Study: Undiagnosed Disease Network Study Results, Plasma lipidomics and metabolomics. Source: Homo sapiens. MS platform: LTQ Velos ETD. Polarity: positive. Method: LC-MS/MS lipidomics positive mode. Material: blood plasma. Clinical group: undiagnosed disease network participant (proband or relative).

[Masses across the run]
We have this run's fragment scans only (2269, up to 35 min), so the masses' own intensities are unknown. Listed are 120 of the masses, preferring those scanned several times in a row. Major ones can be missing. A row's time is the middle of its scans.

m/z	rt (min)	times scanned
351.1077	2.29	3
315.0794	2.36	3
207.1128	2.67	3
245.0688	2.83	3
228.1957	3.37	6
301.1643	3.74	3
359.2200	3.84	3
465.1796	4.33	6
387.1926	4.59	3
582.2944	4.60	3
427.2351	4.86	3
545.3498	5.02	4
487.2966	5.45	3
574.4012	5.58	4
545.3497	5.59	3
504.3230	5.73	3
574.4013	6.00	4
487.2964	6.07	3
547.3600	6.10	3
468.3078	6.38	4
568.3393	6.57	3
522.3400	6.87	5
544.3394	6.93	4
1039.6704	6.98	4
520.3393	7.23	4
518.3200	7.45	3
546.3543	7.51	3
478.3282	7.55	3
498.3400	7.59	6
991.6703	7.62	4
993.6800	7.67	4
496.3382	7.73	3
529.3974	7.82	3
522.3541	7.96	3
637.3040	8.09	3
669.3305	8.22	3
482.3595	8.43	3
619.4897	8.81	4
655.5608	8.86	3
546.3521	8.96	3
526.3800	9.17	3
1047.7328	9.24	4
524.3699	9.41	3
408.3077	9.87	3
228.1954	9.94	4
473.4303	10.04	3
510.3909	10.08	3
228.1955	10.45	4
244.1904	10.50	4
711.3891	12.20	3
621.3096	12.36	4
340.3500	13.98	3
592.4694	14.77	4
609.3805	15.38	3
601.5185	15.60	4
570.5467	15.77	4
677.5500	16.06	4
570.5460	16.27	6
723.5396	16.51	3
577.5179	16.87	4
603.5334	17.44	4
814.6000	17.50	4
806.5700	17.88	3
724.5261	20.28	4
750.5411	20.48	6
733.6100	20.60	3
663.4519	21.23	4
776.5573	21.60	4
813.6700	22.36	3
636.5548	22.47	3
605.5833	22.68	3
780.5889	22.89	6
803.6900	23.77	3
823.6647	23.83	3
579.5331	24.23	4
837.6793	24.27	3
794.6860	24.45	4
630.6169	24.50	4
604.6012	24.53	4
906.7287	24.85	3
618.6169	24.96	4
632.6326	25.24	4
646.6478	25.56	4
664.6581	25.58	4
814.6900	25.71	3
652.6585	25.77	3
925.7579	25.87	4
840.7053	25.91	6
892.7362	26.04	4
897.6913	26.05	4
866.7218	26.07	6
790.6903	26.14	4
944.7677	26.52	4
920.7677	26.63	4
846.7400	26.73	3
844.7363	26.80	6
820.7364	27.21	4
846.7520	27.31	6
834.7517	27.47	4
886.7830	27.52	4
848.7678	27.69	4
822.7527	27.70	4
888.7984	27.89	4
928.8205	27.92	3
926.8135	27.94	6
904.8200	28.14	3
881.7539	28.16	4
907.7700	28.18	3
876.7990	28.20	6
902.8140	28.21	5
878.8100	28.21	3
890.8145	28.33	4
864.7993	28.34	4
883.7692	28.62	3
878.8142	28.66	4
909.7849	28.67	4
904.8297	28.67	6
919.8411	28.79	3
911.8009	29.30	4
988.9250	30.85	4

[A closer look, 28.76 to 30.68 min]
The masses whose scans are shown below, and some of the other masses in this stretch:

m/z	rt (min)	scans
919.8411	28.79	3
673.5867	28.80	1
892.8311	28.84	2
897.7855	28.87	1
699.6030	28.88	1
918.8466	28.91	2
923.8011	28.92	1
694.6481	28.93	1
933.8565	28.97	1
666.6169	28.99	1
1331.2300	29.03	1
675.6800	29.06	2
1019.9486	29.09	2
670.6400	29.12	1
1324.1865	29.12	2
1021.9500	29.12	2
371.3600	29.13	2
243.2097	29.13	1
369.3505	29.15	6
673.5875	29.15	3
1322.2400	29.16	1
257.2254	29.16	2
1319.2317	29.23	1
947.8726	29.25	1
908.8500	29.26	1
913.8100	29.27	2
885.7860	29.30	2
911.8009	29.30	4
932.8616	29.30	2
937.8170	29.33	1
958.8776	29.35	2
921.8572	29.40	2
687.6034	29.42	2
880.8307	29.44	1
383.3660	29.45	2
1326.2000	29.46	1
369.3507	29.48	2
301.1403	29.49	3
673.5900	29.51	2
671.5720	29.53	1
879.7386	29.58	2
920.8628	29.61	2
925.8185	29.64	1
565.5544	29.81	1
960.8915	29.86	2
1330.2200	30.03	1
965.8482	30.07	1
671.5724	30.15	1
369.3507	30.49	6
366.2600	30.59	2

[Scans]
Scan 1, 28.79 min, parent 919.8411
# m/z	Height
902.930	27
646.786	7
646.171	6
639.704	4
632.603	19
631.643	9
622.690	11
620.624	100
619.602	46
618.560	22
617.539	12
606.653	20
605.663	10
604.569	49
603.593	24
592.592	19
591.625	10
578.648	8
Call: Tentative composition C57H111N2O6+. Another ion of the same compound would help confirm this.

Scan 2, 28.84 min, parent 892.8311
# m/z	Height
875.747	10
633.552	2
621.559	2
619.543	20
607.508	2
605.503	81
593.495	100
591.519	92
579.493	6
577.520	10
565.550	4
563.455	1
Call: Tentative composition C56H110NO6+. Some main peaks are unassigned, so the spectrum may be mixed.

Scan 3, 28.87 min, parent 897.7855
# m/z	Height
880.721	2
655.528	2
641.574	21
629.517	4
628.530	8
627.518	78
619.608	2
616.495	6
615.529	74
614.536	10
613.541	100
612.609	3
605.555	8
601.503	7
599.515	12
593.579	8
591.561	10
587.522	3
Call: C56H106NaO6+; most likely C56H106O6 as [M+Na]+. No structure assigned. A better scan would help confirm this.
Peak assignments:
  613.541 C37H73O6+
  615.529 C38H72NaO4+

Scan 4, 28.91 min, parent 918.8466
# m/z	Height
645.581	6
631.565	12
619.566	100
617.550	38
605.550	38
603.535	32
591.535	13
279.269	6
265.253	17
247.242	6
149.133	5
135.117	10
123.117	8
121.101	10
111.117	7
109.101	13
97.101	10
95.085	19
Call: Level 3: TG 55:2 | C58H108O6 | [M+NH4]+.
Peak assignments:
  95.085 C7H11+
  97.101 C7H13+
  109.101 C8H13+
  111.117 C8H15+
  121.101 C9H13+
  123.117 C9H15+
  135.117 C10H15+
  149.133 C11H17+
  247.242 C18H31+
  265.253 C18H33O+
  279.269 C19H35O+
  591.535 C38H71O4+
  603.535 C39H71O4+
  605.550 C39H73O4+
  617.550 C40H73O4+
  619.566 C40H75O4+
  631.565 C41H75O4+
  645.581 C42H77O4+

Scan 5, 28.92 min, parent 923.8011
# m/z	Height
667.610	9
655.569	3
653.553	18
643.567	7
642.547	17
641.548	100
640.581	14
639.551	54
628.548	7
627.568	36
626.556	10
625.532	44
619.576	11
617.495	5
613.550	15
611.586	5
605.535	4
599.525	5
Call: Elutes with scan 4, and together they fit one molecule, C58H108O6, as [M+NH4]+ there and [M+Na]+ here. The ion is then C58H108NaO6+.
Peak assignments:
  599.525 C36H71O6+
  613.550 C39H74NaO3+
  619.576 C42H76NaO+
  639.551 C37H76NaO6+
  640.581 C43H76O3+•
  643.567 C42H75O4+

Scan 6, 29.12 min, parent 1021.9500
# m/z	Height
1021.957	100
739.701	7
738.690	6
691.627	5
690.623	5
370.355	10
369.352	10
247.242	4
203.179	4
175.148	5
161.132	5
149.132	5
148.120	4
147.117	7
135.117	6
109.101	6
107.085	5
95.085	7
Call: Fragments with one fitting formula: 161.132 C12H17+, 149.132 C11H17+, 147.117 C11H15+, 135.117 C10H15+, 109.101 C8H13+, 107.085 C8H11+, 95.085 C7H11+.

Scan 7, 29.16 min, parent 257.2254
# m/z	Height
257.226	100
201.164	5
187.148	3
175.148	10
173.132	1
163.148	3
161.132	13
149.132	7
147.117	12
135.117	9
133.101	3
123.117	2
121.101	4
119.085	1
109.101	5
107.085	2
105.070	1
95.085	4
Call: Composition C19H29+; not identified further.
Peak assignments:
  95.085 C7H11+
  105.070 C8H9+
  107.085 C8H11+
  109.101 C8H13+
  119.085 C9H11+
  121.101 C9H13+
  123.117 C9H15+
  133.101 C10H13+
  135.117 C10H15+
  147.117 C11H15+
  149.132 C11H17+
  161.132 C12H17+ (loss of C7H12)
  163.148 C12H19+ (loss of C7H10)
  173.132 C13H17+ (loss of C6H12)
  175.148 C13H19+ (loss of C6H10)
  187.148 C14H19+ (loss of C5H10)
  201.164 C15H21+ (loss of C4H8)
  257.226 C19H29+ (precursor)

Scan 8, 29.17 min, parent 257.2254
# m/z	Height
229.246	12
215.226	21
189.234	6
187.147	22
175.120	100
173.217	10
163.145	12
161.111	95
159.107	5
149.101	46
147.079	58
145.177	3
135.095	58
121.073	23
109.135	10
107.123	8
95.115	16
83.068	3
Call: Composition C19H29+; not identified further. A better scan would help confirm this. Some main peaks are unassigned, so the spectrum may be mixed.

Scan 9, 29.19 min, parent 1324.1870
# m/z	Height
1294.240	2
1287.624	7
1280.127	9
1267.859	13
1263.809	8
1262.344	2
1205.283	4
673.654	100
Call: Composition C90H156NaO4+; not identified further. Another ion of the same compound would help confirm this. Some main peaks are unassigned, so the spectrum may be mixed.

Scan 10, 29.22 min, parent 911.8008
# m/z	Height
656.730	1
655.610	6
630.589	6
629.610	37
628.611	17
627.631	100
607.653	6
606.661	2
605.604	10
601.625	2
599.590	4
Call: Composition C57H108NaO6+; not identified further. A better scan would help confirm this.

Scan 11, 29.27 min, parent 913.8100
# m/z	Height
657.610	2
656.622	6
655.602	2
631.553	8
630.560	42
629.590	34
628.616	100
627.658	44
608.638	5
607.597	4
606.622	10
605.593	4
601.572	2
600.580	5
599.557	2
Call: Tentative composition C57H108NaO6+.

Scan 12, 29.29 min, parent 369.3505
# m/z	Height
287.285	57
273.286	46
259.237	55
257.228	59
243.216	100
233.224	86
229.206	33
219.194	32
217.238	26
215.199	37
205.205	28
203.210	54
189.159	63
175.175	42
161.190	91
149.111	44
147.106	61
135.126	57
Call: Tentative composition C27H45+. A better scan would help confirm this. Some main peaks are unassigned, so the spectrum may be mixed.

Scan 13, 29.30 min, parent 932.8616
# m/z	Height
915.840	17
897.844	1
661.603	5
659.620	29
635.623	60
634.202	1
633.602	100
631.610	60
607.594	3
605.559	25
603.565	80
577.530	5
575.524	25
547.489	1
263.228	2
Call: Tentative composition C59H114NO6+.

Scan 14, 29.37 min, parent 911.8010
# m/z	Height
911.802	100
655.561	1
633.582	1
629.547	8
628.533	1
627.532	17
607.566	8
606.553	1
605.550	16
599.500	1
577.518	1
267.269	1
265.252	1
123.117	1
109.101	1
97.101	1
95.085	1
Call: C57H108NaO6+; most likely C57H108O6 as [M+Na]+. No structure assigned.
Peak assignments:
  95.085 C7H11+
  97.101 C7H13+
  109.101 C8H13+
  123.117 C9H15+
  265.252 C18H33O+
  267.269 C18H35O+
  599.500 C37H68NaO4+
  627.532 C39H72NaO4+
  633.582 C41H77O4+
  911.802 C57H108NaO6+ (precursor)

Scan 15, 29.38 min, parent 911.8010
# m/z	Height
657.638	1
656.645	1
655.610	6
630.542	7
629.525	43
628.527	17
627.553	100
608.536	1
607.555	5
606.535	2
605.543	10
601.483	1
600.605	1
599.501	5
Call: C57H108NaO6+; most likely C57H108O6 as [M+Na]+. No structure assigned. Class: Glycerolipids. A better scan would help confirm this.
Peak assignments:
  599.501 C37H68NaO4+
  627.553 C38H75O6+

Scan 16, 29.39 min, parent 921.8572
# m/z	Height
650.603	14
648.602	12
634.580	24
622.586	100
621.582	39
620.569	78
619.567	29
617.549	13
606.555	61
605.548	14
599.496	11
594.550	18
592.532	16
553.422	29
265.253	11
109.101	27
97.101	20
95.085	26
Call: Tentative composition C57H113N2O6+. Another ion of the same compound would help confirm this.

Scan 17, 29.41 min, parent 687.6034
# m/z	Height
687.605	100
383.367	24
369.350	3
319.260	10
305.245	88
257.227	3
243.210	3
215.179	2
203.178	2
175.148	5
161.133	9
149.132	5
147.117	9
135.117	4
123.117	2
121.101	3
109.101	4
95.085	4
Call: Likely SE 28:1/18:1, CCCCCCCCC=CCCCCCCCC(=O)OC1CCC2(C)C(=CCC3C2CCC2(C)C(C(C)CCC(C)C(C)C)CCC32)C1 or a close isomer (C46H80O2, [M+Na]+).
Peak assignments:
  95.085 C7H11+
  109.101 C8H13+
  135.117 C10H15+
  147.117 C11H15+
  149.132 C11H17+
  161.133 C12H17+
  175.148 C13H19+
  305.245 C18H34NaO2+
  319.260 C19H36NaO2+
  383.367 C28H47+
  687.605 C46H80NaO2+ (precursor)
Ranked candidates for C46H80O2 [M+Na]+:
  SE 28:1/18:1, CCCCCCCCC=CCCCCCCCC(=O)OC1CCC2(C)C(=CCC3C2CCC2(C)C(C(C)CCC(C)C(C)C)CCC32)C1: 0.30
  CCCCCCCCC=CCCCCCCCC(=O)OC1CCC2(C)C(=CCC3C2CCC2(C)C(C(C)CCCC(C)CC)CCC32)C1: 0.03
  not listed: 0.67

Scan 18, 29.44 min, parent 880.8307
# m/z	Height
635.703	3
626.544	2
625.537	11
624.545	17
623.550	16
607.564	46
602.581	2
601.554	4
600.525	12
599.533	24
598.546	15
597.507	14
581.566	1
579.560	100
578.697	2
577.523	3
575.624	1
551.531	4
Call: Composition C55H110NO6+; not identified further.
Peak assignments:
  597.507 C36H69O6+
  607.564 C39H75O4+
  625.537 C38H73O6+

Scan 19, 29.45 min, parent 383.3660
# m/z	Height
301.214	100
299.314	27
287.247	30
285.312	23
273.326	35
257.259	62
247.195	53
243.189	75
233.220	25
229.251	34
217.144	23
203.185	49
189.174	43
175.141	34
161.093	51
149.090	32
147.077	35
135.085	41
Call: Composition C28H47+; not identified further. A better scan would help confirm this. Some main peaks are unassigned, so the spectrum may be mixed.

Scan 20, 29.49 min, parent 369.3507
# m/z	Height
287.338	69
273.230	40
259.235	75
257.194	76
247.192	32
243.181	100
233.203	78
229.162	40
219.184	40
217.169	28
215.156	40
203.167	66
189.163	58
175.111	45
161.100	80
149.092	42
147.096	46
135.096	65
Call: Tentative composition C27H45+. A better scan would help confirm this. Some main peaks are unassigned, so the spectrum may be mixed.

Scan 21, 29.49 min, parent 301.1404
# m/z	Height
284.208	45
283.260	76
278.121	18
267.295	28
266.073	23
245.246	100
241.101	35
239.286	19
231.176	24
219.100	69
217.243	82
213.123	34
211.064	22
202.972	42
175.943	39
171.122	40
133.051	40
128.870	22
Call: Tentative composition C16H22NaO4+. A better scan would help confirm this. Some main peaks are unassigned, so the spectrum may be mixed.

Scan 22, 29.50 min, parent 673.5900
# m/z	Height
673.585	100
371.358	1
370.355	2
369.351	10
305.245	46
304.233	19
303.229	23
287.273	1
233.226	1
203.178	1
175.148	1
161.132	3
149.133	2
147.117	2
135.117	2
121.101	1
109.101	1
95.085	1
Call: Tentatively the lipid CE 18:1 (C45H78O2, [M+Na]+).
Peak assignments:
  147.117 C11H15+
  161.132 C12H17+
  303.229 C18H32NaO2+
  305.245 C18H34NaO2+
  369.351 C27H45+
  673.585 C45H78NaO2+ (precursor)

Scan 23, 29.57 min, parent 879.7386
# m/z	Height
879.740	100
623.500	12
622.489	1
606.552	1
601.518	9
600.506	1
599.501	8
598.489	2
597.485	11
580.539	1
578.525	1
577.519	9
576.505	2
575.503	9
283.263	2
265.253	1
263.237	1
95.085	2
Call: C55H100NaO6+; most likely C55H100O6 as [M+Na]+. No structure assigned. Class: Glycerolipids.
Peak assignments:
  95.085 C7H11+
  263.237 C18H31O+
  265.253 C18H33O+
  283.263 C18H35O2+
  577.519 C37H69O4+
  623.500 C39H68NaO4+
  879.740 C55H100NaO6+ (precursor)

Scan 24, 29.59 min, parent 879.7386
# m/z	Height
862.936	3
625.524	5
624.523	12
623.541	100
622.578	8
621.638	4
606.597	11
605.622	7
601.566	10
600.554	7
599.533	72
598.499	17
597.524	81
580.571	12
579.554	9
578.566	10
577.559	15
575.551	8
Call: C55H100NaO6+; most likely C55H100O6 as [M+Na]+. No structure assigned. A better scan would help confirm this.
Peak assignments:
  605.622 C41H81O2+
  623.541 C42H71O3+

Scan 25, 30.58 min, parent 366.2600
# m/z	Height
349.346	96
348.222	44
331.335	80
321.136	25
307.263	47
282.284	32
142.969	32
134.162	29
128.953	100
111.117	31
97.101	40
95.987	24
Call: Fragments with one fitting formula: 111.117 C8H15+, 97.101 C7H13+.

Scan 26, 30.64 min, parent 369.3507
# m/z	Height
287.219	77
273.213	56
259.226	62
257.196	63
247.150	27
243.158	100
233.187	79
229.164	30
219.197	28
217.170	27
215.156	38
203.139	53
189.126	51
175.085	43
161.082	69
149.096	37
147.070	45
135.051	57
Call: Composition C27H45+; not identified further. A better scan would help confirm this. Some main peaks are unassigned, so the spectrum may be mixed.

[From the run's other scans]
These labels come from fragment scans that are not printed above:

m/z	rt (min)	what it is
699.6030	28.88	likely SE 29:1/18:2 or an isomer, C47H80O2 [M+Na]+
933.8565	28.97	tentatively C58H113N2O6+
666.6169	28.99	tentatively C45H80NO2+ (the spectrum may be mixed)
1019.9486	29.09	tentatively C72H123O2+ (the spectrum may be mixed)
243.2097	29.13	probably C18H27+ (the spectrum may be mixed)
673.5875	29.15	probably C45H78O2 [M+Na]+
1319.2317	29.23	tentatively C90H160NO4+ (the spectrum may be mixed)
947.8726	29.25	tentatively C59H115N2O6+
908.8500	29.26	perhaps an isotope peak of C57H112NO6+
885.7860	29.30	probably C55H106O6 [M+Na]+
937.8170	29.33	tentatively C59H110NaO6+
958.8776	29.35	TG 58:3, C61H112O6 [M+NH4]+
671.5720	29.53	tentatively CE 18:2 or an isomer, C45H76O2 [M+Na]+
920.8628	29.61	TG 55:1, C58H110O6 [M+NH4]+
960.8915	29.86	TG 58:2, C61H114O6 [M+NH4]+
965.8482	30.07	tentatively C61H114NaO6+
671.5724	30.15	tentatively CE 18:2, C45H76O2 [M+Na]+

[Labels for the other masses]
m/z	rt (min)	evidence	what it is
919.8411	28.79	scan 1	tentatively C57H111N2O6+
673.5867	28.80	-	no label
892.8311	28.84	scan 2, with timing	probably [M+NH4]+ of the molecule that gives 897.7855 (C56H106O6)
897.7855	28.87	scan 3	probably C56H106O6 [M+Na]+
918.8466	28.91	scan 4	TG 55:2, C58H108O6 [M+NH4]+
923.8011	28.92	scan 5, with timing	probably [M+Na]+ of the molecule that gives 918.8466 (TG 55:2)
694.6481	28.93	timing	probably [M+NH4]+ of the molecule that gives 699.6030 (likely SE 29:1/18:2 or an isomer)
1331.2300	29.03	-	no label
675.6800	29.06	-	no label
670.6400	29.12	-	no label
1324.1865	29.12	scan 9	probably C90H156NaO4+ (the spectrum may be mixed)
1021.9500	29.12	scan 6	no label
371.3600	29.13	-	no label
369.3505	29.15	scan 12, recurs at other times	tentatively C27H45+ (the spectrum may be mixed) (perhaps background, or a peak's tail)
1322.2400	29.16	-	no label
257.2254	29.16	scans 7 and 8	C19H29+
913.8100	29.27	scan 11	perhaps an isotope peak of C57H108NaO6+
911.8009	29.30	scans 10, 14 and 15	probably C57H108O6 [M+Na]+
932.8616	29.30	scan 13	tentatively C59H114NO6+
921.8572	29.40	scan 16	tentatively C57H113N2O6+
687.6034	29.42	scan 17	likely SE 28:1/18:1 or an isomer, C46H80O2 [M+Na]+
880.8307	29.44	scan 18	C55H110NO6+
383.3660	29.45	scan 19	probably C28H47+ (the spectrum may be mixed)
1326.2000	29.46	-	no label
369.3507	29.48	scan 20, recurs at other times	tentatively C27H45+ (the spectrum may be mixed) (perhaps background, or a peak's tail)
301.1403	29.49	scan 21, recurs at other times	tentatively C16H22NaO4+ (the spectrum may be mixed) (perhaps background, or a peak's tail)
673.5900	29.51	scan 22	tentatively CE 18:1, C45H78O2 [M+Na]+
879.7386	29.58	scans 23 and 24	probably C55H100O6 [M+Na]+
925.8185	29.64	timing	probably [M+Na]+ of the molecule that gives 920.8628 (TG 55:1)
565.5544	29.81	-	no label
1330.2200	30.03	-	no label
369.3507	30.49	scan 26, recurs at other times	probably C27H45+ (the spectrum may be mixed) (perhaps background, or a peak's tail)
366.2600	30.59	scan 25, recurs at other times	no label (perhaps background, or a peak's tail)

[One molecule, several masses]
- At 28.87 min, 2 masses probably come from one molecule, C56H106O6: 897.7855 [M+Na]+ and 892.8311 [M+NH4]+.
- At 28.88 min, 2 masses probably come from one molecule, likely SE 29:1/18:2 or an isomer (C47H80O2): 699.6030 [M+Na]+ and 694.6481 [M+NH4]+.
- At 28.91 min, 2 masses probably come from one molecule, TG 55:2 (C58H108O6): 918.8466 [M+NH4]+ and 923.8011 [M+Na]+.
- At 29.61 min, 2 masses probably come from one molecule, TG 55:1 (C58H110O6): 920.8628 [M+NH4]+ and 925.8185 [M+Na]+.